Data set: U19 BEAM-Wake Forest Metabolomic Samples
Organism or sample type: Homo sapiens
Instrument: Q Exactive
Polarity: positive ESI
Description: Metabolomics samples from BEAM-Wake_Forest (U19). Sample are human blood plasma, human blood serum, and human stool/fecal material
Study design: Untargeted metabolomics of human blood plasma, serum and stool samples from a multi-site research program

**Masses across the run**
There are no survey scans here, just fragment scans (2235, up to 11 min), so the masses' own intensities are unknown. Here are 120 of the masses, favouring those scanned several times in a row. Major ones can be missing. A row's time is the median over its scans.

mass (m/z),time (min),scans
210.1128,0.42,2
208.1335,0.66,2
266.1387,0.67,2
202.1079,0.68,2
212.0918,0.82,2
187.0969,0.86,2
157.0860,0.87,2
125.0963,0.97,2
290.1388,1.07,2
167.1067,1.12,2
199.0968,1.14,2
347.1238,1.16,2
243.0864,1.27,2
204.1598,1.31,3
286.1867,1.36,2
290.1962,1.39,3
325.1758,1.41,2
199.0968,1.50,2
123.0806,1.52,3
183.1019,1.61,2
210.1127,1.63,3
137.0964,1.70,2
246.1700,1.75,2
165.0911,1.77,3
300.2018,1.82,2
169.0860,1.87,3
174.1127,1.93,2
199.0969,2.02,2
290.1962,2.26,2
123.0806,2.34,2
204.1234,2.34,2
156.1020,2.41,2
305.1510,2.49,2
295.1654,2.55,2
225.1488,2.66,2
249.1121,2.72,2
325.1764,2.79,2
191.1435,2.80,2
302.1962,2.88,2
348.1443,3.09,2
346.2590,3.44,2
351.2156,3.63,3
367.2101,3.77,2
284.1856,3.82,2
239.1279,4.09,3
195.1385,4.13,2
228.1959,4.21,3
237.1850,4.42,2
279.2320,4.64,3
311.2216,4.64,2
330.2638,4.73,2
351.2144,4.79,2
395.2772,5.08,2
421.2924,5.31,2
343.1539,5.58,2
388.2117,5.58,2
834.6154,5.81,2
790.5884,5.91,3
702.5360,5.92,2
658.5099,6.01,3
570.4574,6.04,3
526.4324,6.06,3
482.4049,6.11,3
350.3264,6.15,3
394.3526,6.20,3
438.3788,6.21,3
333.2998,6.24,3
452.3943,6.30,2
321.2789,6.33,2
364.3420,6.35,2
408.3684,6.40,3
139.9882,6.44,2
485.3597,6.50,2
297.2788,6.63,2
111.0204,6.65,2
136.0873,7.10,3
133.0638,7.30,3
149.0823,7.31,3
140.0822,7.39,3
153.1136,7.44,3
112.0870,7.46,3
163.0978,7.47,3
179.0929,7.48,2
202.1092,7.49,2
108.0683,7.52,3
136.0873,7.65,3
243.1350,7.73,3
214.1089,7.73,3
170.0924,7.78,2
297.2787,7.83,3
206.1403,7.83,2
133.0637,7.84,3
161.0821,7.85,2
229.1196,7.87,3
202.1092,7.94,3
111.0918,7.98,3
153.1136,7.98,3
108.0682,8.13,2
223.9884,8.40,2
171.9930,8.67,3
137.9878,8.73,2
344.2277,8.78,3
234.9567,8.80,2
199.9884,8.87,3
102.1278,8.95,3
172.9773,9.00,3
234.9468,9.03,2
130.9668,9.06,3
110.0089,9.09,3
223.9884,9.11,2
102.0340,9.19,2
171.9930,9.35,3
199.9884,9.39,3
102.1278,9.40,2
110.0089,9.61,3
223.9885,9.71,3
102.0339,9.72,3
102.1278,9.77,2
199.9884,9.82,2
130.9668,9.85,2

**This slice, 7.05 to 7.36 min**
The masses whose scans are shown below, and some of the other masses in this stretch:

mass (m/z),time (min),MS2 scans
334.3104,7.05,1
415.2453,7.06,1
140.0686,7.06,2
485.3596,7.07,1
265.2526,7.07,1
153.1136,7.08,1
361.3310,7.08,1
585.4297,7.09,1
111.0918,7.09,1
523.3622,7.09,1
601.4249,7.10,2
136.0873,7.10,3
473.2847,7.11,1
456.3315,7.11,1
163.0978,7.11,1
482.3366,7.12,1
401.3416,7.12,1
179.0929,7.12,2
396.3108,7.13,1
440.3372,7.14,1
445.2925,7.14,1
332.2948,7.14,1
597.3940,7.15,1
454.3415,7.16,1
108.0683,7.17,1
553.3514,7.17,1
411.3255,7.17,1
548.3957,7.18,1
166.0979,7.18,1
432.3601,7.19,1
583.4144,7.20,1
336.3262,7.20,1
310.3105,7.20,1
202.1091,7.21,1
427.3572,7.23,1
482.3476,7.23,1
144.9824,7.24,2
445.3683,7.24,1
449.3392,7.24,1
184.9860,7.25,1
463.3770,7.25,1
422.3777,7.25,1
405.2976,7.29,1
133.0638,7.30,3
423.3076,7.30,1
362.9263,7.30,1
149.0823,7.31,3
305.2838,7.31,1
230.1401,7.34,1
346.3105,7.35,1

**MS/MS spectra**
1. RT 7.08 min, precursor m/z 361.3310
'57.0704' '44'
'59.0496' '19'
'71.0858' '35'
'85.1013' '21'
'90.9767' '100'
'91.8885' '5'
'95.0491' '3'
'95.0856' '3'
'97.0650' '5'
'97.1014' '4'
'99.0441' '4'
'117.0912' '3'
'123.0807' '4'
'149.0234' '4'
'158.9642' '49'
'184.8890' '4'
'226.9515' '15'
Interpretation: Best ion formula, uncertain: C21H45O4+. Some main peaks are unassigned, so the spectrum may be mixed.

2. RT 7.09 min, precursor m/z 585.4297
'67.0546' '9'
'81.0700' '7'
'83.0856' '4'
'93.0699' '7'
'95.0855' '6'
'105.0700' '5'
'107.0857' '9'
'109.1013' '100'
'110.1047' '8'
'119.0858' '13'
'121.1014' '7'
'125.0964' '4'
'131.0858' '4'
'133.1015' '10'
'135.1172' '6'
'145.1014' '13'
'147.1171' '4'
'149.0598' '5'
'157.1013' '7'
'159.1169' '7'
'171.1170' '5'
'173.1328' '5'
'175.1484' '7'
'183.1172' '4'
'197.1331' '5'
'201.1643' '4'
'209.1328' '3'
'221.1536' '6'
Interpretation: Peaks explained: 145.1014 C11H13+, 109.1013 C8H13+. Formula C40H56O3, ion [M+H]+. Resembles Antheraxanthin (CC(C=CC=C(C)C=CC1=C(C)CC(O)CC1(C)C)=CC=CC=C(C)C=CC=C(C)C=CC12OC1(C)CC(O)CC2(C)C) but not peak for peak; possibly an isomer. Class: Lipids and lipid-like molecules > Prenol lipids.

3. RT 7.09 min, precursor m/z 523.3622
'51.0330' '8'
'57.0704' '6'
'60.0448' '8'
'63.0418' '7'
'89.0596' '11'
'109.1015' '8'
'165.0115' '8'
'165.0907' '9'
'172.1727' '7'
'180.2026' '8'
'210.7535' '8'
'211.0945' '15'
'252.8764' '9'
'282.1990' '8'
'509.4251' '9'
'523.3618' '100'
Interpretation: The ion is C28H52NaO7+. This scan alone may not settle the call.

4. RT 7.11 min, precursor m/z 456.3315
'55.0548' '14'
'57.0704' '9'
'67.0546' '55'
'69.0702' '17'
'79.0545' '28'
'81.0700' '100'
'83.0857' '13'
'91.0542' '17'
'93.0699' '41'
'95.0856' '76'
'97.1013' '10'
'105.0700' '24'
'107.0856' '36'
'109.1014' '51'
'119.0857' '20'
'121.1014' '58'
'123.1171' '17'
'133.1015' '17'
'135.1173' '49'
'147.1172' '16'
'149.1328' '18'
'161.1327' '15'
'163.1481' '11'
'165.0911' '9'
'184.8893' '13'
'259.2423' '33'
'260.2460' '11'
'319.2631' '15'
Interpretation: Fragment formulas: 121.1014 C9H13+, 95.0856 C7H11+, 81.0700 C6H9+. C25H46NO6+; most likely C25H42O6 as [M+NH4]+. No structure assigned. (p = 0.96)

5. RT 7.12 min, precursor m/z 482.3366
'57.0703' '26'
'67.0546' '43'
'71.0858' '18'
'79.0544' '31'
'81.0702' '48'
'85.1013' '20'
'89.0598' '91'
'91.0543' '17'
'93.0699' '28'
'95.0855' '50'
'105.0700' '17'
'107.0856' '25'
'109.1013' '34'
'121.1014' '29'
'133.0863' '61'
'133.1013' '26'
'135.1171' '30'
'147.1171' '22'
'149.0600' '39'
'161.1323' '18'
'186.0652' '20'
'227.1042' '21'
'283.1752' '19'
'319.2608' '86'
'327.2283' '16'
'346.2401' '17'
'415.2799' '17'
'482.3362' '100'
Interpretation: Small ions: 133.0863 C6H13O3+, 95.0855 C7H11+, 89.0598 C4H9O2+, 81.0702 C6H9+, 67.0546 C5H7+. Formula: undetermined. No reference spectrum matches.

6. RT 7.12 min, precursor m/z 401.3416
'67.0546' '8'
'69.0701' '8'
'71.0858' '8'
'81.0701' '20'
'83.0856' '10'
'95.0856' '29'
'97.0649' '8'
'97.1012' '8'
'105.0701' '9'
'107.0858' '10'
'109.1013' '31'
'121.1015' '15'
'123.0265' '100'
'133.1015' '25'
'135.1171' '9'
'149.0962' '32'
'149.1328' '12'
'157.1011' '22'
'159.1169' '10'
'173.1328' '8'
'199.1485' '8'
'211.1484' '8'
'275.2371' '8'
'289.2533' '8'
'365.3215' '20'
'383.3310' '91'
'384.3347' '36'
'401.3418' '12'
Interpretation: Losses from the precursor: H2O to 383.3310, 2 H2O to 365.3215. Peaks explained: 383.3310 C27H43O+, 149.0962 C10H13O+, 109.1013 C8H13+. C27H45O2+; most likely C27H44O2 as [M+H]+. No structure assigned. (p = 0.85).
Candidates for C27H44O2 [M+H]+, with the chance of each: 0.08 C=C1CCC(O)CC1=CC=C1C(O)CCC2(C)C1CCC2C(C)CCCC(C)C; 0.05 alfacalcidol, C=C1C(=CC=C2CCCC3(C)C2CCC3C(C)CCCC(C)C)CC(O)CC1O; 0.05 cholesta-5,7-dien-3beta,25-diol, CC(CCCC(C)(C)O)C1CCC2C3=CC=C4CC(O)CCC4(C)C3CCC21C; 0.04 Colestolone, CC(C)CCCC(C)C1CC(=O)C2=C3CCC4CC(O)CCC4(C)C3CCC21C; 0.03 C=C1CCC(O)CC1=CC(O)=C1CCCC2(C)C1CCC2C(C)CCCC(C)C; 0.75 none of these

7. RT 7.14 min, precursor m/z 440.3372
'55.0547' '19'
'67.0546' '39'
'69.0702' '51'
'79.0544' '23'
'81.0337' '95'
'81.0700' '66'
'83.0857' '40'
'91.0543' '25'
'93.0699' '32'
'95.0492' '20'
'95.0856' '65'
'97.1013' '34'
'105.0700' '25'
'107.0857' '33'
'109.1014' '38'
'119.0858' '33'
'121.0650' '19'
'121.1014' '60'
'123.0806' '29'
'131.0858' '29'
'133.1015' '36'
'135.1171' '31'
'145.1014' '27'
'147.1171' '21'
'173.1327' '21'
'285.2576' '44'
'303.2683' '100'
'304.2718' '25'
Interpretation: Fragments: 303.2683 C21H35O+, 81.0700 C6H9+, 81.0337 C5H5O+. The ion is C25H46NO5+. (p = 0.98) Class: Fatty Acyls.

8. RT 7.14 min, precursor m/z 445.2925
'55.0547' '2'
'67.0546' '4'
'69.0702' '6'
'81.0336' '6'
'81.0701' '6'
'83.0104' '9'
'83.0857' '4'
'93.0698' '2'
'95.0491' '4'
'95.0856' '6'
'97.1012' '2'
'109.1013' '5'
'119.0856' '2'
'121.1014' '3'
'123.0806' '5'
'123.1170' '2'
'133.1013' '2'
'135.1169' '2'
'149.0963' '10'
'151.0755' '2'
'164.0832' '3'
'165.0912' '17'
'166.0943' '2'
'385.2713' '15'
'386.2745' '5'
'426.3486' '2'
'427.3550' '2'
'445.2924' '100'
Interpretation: Losses from the precursor: C2H4O2 to 385.2713. Fragment formulas: 385.2713 C23H38NaO3+, 165.0912 C10H13O2+, 149.0963 C10H13O+, 83.0104 C2H4NaO2+. Best ion formula, uncertain: C25H42NaO5+. (p = 0.57)

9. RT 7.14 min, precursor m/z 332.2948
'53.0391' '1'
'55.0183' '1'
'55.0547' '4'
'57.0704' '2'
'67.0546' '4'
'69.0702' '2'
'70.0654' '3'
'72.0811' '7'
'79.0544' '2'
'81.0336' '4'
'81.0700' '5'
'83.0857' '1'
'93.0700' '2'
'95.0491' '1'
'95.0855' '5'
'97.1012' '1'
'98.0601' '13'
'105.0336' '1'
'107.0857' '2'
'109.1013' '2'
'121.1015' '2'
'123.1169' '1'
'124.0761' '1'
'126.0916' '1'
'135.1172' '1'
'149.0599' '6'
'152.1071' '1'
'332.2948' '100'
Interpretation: Peaks explained: 98.0601 C5H8NO+, 72.0811 C4H10N+. A weak lead: FA 18:3 amide of pyrrolidine, C22H37NO, [M+H]+. (p = 0.69)

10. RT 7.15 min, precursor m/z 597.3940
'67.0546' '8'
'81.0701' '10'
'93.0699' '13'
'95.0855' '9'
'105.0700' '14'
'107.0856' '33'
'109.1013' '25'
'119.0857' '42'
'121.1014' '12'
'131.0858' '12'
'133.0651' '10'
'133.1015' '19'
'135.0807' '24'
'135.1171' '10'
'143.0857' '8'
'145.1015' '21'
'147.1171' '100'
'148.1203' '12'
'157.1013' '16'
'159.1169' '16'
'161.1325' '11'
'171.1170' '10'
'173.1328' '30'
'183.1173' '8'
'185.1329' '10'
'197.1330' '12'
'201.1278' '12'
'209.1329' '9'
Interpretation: The ion is C40H53O4+. (p = 1.00) Class: Prenol lipids.

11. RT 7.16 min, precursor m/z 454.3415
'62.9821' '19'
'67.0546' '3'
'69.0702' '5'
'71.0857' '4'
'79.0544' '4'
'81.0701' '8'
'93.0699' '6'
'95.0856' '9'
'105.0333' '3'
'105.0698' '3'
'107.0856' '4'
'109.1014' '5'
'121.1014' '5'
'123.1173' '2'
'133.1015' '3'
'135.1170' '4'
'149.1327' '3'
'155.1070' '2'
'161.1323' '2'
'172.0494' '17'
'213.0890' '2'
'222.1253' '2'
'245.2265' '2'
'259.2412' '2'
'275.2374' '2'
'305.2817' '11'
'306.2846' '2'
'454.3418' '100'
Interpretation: Small ions: 121.1014 C9H13+, 95.0856 C7H11+, 93.0699 C7H9+, 81.0701 C6H9+, 69.0702 C5H9+. Formula: undetermined. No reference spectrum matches.

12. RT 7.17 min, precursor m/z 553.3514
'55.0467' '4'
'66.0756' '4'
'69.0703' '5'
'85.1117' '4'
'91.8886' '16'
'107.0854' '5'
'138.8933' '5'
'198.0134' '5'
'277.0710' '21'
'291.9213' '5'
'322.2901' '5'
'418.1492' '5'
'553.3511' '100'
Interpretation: Small ions: 107.0854 C8H11+, 69.0703 C5H9+. Formula: undetermined. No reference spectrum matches.

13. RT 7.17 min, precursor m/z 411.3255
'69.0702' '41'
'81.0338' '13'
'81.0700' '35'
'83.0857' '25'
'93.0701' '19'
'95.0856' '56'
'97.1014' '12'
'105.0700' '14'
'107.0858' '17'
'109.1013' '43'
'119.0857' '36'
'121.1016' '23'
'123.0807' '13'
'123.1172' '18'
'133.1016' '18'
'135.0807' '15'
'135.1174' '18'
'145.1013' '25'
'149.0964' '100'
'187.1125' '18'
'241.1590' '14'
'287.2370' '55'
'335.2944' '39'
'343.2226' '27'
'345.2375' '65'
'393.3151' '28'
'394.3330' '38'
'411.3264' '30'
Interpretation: The ion is C28H43O2+. (p = 0.97)

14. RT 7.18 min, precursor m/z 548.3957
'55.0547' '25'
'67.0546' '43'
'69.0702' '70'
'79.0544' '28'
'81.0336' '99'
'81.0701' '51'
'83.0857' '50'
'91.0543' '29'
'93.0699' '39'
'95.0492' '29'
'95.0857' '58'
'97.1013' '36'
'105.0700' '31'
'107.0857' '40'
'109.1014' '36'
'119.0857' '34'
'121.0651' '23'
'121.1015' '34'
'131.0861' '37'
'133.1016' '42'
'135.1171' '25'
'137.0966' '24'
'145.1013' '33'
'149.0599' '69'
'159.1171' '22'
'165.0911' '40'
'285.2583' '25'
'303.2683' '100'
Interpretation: Formula only (level 4): C32H50O6, [M+NH4]+.

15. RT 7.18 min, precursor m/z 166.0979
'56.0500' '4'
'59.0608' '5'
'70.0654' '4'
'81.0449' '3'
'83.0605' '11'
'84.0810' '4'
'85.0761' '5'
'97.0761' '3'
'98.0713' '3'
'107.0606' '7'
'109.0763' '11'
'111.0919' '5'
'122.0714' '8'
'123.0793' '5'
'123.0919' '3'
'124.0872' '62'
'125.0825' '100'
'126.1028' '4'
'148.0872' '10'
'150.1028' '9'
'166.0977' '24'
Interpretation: Losses from the precursor: C2H2O to 124.0872. The ion is C8H12N3O+. This scan alone may not settle the call.

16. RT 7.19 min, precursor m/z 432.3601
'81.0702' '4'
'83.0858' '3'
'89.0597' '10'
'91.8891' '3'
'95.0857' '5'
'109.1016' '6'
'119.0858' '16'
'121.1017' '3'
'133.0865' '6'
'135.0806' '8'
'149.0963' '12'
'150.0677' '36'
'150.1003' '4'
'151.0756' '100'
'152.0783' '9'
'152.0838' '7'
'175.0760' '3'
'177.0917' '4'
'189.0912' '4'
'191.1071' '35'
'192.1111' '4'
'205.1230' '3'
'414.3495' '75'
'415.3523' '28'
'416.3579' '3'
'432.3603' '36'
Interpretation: Losses from the precursor: H2O to 414.3495. Small ions: 151.0756 C9H11O2+, 149.0963 C10H13O+, 135.0806 C9H11O+, 119.0858 C9H11+, 89.0597 C4H9O2+. Formula candidates: C24H51NO3P+, score 0.16. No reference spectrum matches.

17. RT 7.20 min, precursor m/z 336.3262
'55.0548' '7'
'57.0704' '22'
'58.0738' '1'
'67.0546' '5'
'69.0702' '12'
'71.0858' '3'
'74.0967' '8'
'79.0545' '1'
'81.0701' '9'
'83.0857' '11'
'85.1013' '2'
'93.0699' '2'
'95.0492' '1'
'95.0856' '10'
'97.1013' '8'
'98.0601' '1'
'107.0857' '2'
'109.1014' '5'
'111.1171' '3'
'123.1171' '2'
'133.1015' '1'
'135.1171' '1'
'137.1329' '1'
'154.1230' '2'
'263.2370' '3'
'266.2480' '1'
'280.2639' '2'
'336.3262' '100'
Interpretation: Peaks explained: 69.0702 C5H9+, 57.0704 C4H9+. Probably FA 18:2 amide of isobutylamine, C22H41NO, as [M+H]+. (p = 0.74)

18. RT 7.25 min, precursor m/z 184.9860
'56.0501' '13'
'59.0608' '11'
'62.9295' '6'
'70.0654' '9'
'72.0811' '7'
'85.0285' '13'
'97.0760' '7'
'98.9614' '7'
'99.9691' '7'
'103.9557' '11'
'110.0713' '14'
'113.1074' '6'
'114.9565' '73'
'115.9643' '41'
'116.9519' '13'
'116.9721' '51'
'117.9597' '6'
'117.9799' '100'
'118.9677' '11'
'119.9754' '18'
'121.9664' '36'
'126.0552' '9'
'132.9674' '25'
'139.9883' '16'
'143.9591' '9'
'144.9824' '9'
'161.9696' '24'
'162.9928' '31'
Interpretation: Likely inorganic or metal-containing ion. This scan alone may not settle the call. (p = 0.78)

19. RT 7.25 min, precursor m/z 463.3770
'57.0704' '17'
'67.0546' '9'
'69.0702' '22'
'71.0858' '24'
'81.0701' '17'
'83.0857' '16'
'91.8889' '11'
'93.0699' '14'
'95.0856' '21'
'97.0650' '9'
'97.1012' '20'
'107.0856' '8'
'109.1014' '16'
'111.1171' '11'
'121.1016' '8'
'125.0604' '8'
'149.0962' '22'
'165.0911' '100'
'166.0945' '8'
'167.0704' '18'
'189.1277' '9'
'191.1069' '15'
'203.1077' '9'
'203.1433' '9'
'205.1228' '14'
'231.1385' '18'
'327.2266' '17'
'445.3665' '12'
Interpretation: Losses from the precursor: H2O to 445.3665. C29H51O4+; most likely C29H50O4 as [M+H]+. No structure assigned. This scan alone may not settle the call. (p = 0.80).
Candidates for C29H50O4 [M+H]+, with the chance of each: 0.06 CC(=O)C12OC(C)(CCCC(C)CCCC(C)CCCC(C)C)CCC1(O)C(=O)C(C)=C2C; 0.05 CC1=C(C)C(=O)C2(CCC(C)(O)CCCC(C)CCCC(C)CCCC(C)C)OC2(C)C1=O; 0.04 CC1=C(C)C(=O)C(CCC(C)(O)CCCC(C)CCCC(C)CCCC(C)CO)=C(C)C1=O; 0.04 Alpha-Tocospiro A, CC(=O)C1(O)C(C)=C(C)C(=O)C12CCC(C)(CCCC(C)CCCC(C)CCCC(C)C)O2; 0.81 none of these

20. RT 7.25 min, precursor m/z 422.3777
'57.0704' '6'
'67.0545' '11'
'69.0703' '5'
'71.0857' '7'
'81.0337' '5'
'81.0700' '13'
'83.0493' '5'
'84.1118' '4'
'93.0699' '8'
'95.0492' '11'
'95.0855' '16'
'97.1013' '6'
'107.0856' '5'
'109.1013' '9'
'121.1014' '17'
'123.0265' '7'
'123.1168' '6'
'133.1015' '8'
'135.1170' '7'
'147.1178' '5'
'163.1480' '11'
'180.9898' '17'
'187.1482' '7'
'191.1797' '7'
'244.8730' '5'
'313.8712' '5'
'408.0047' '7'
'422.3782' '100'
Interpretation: Small ions: 163.1480 C12H19+, 121.1014 C9H13+, 95.0855 C7H11+, 81.0700 C6H9+, 67.0545 C5H7+. Formula: undetermined. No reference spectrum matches.

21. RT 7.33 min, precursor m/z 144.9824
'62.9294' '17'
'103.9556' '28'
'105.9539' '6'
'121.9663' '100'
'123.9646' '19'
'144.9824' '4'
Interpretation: Likely inorganic or metal-containing ion. (p = 0.80)

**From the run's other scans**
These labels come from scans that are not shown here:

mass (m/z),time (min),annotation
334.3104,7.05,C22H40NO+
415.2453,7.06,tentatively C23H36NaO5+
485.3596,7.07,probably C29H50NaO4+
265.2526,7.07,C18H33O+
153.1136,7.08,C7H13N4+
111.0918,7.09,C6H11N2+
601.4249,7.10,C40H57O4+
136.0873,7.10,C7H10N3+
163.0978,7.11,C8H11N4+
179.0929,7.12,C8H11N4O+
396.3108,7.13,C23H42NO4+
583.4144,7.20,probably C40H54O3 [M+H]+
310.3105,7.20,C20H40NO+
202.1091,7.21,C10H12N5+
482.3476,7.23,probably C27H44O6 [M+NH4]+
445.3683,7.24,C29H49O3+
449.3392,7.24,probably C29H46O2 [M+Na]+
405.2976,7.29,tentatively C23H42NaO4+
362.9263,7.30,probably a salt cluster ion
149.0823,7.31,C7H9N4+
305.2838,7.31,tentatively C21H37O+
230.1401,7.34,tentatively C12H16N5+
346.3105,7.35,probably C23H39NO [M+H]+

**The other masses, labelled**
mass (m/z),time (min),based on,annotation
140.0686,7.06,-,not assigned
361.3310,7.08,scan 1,tentatively C21H45O4+ (the spectrum may be mixed)
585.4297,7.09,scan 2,"tentatively Antheraxanthin or an isomer, C40H56O3 [M+H]+"
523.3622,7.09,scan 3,probably C28H52NaO7+
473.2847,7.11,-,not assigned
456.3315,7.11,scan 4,probably C25H42O6 [M+NH4]+
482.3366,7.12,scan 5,not assigned
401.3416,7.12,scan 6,probably C27H44O2 [M+H]+
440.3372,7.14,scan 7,C25H46NO5+
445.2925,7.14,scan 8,tentatively C25H42NaO5+
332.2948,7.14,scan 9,"tentatively FA 18:3 amide of pyrrolidine, C22H37NO [M+H]+"
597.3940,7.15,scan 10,C40H53O4+
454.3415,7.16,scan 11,not assigned
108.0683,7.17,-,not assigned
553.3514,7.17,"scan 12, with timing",probably [M+Na]+ of the molecule that gives 548.3957 (C32H50O6)
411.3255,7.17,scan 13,C28H43O2+
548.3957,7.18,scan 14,probably C32H50O6 [M+NH4]+
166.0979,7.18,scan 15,probably C8H12N3O+
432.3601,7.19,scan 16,not assigned
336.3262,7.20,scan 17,"likely FA 18:2 amide of isobutylamine, C22H41NO [M+H]+"
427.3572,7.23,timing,probably [M+H-2H2O]+ of the molecule that gives 463.3770 (C29H50O4)
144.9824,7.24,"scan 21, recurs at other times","probably an inorganic or metal-containing ion (perhaps background, or a peak's tail)"
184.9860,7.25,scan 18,probably an inorganic or metal-containing ion
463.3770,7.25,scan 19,probably C29H50O4 [M+H]+
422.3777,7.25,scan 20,not assigned
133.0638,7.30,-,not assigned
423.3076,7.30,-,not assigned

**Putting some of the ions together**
- At 7.18 min, 2 masses probably come from one molecule, C32H50O6: 548.3957 [M+NH4]+ and 553.3514 [M+Na]+.
- At 7.25 min, 2 masses probably come from one molecule, C29H50O4: 463.3770 [M+H]+ and 427.3572 [M+H-2H2O]+.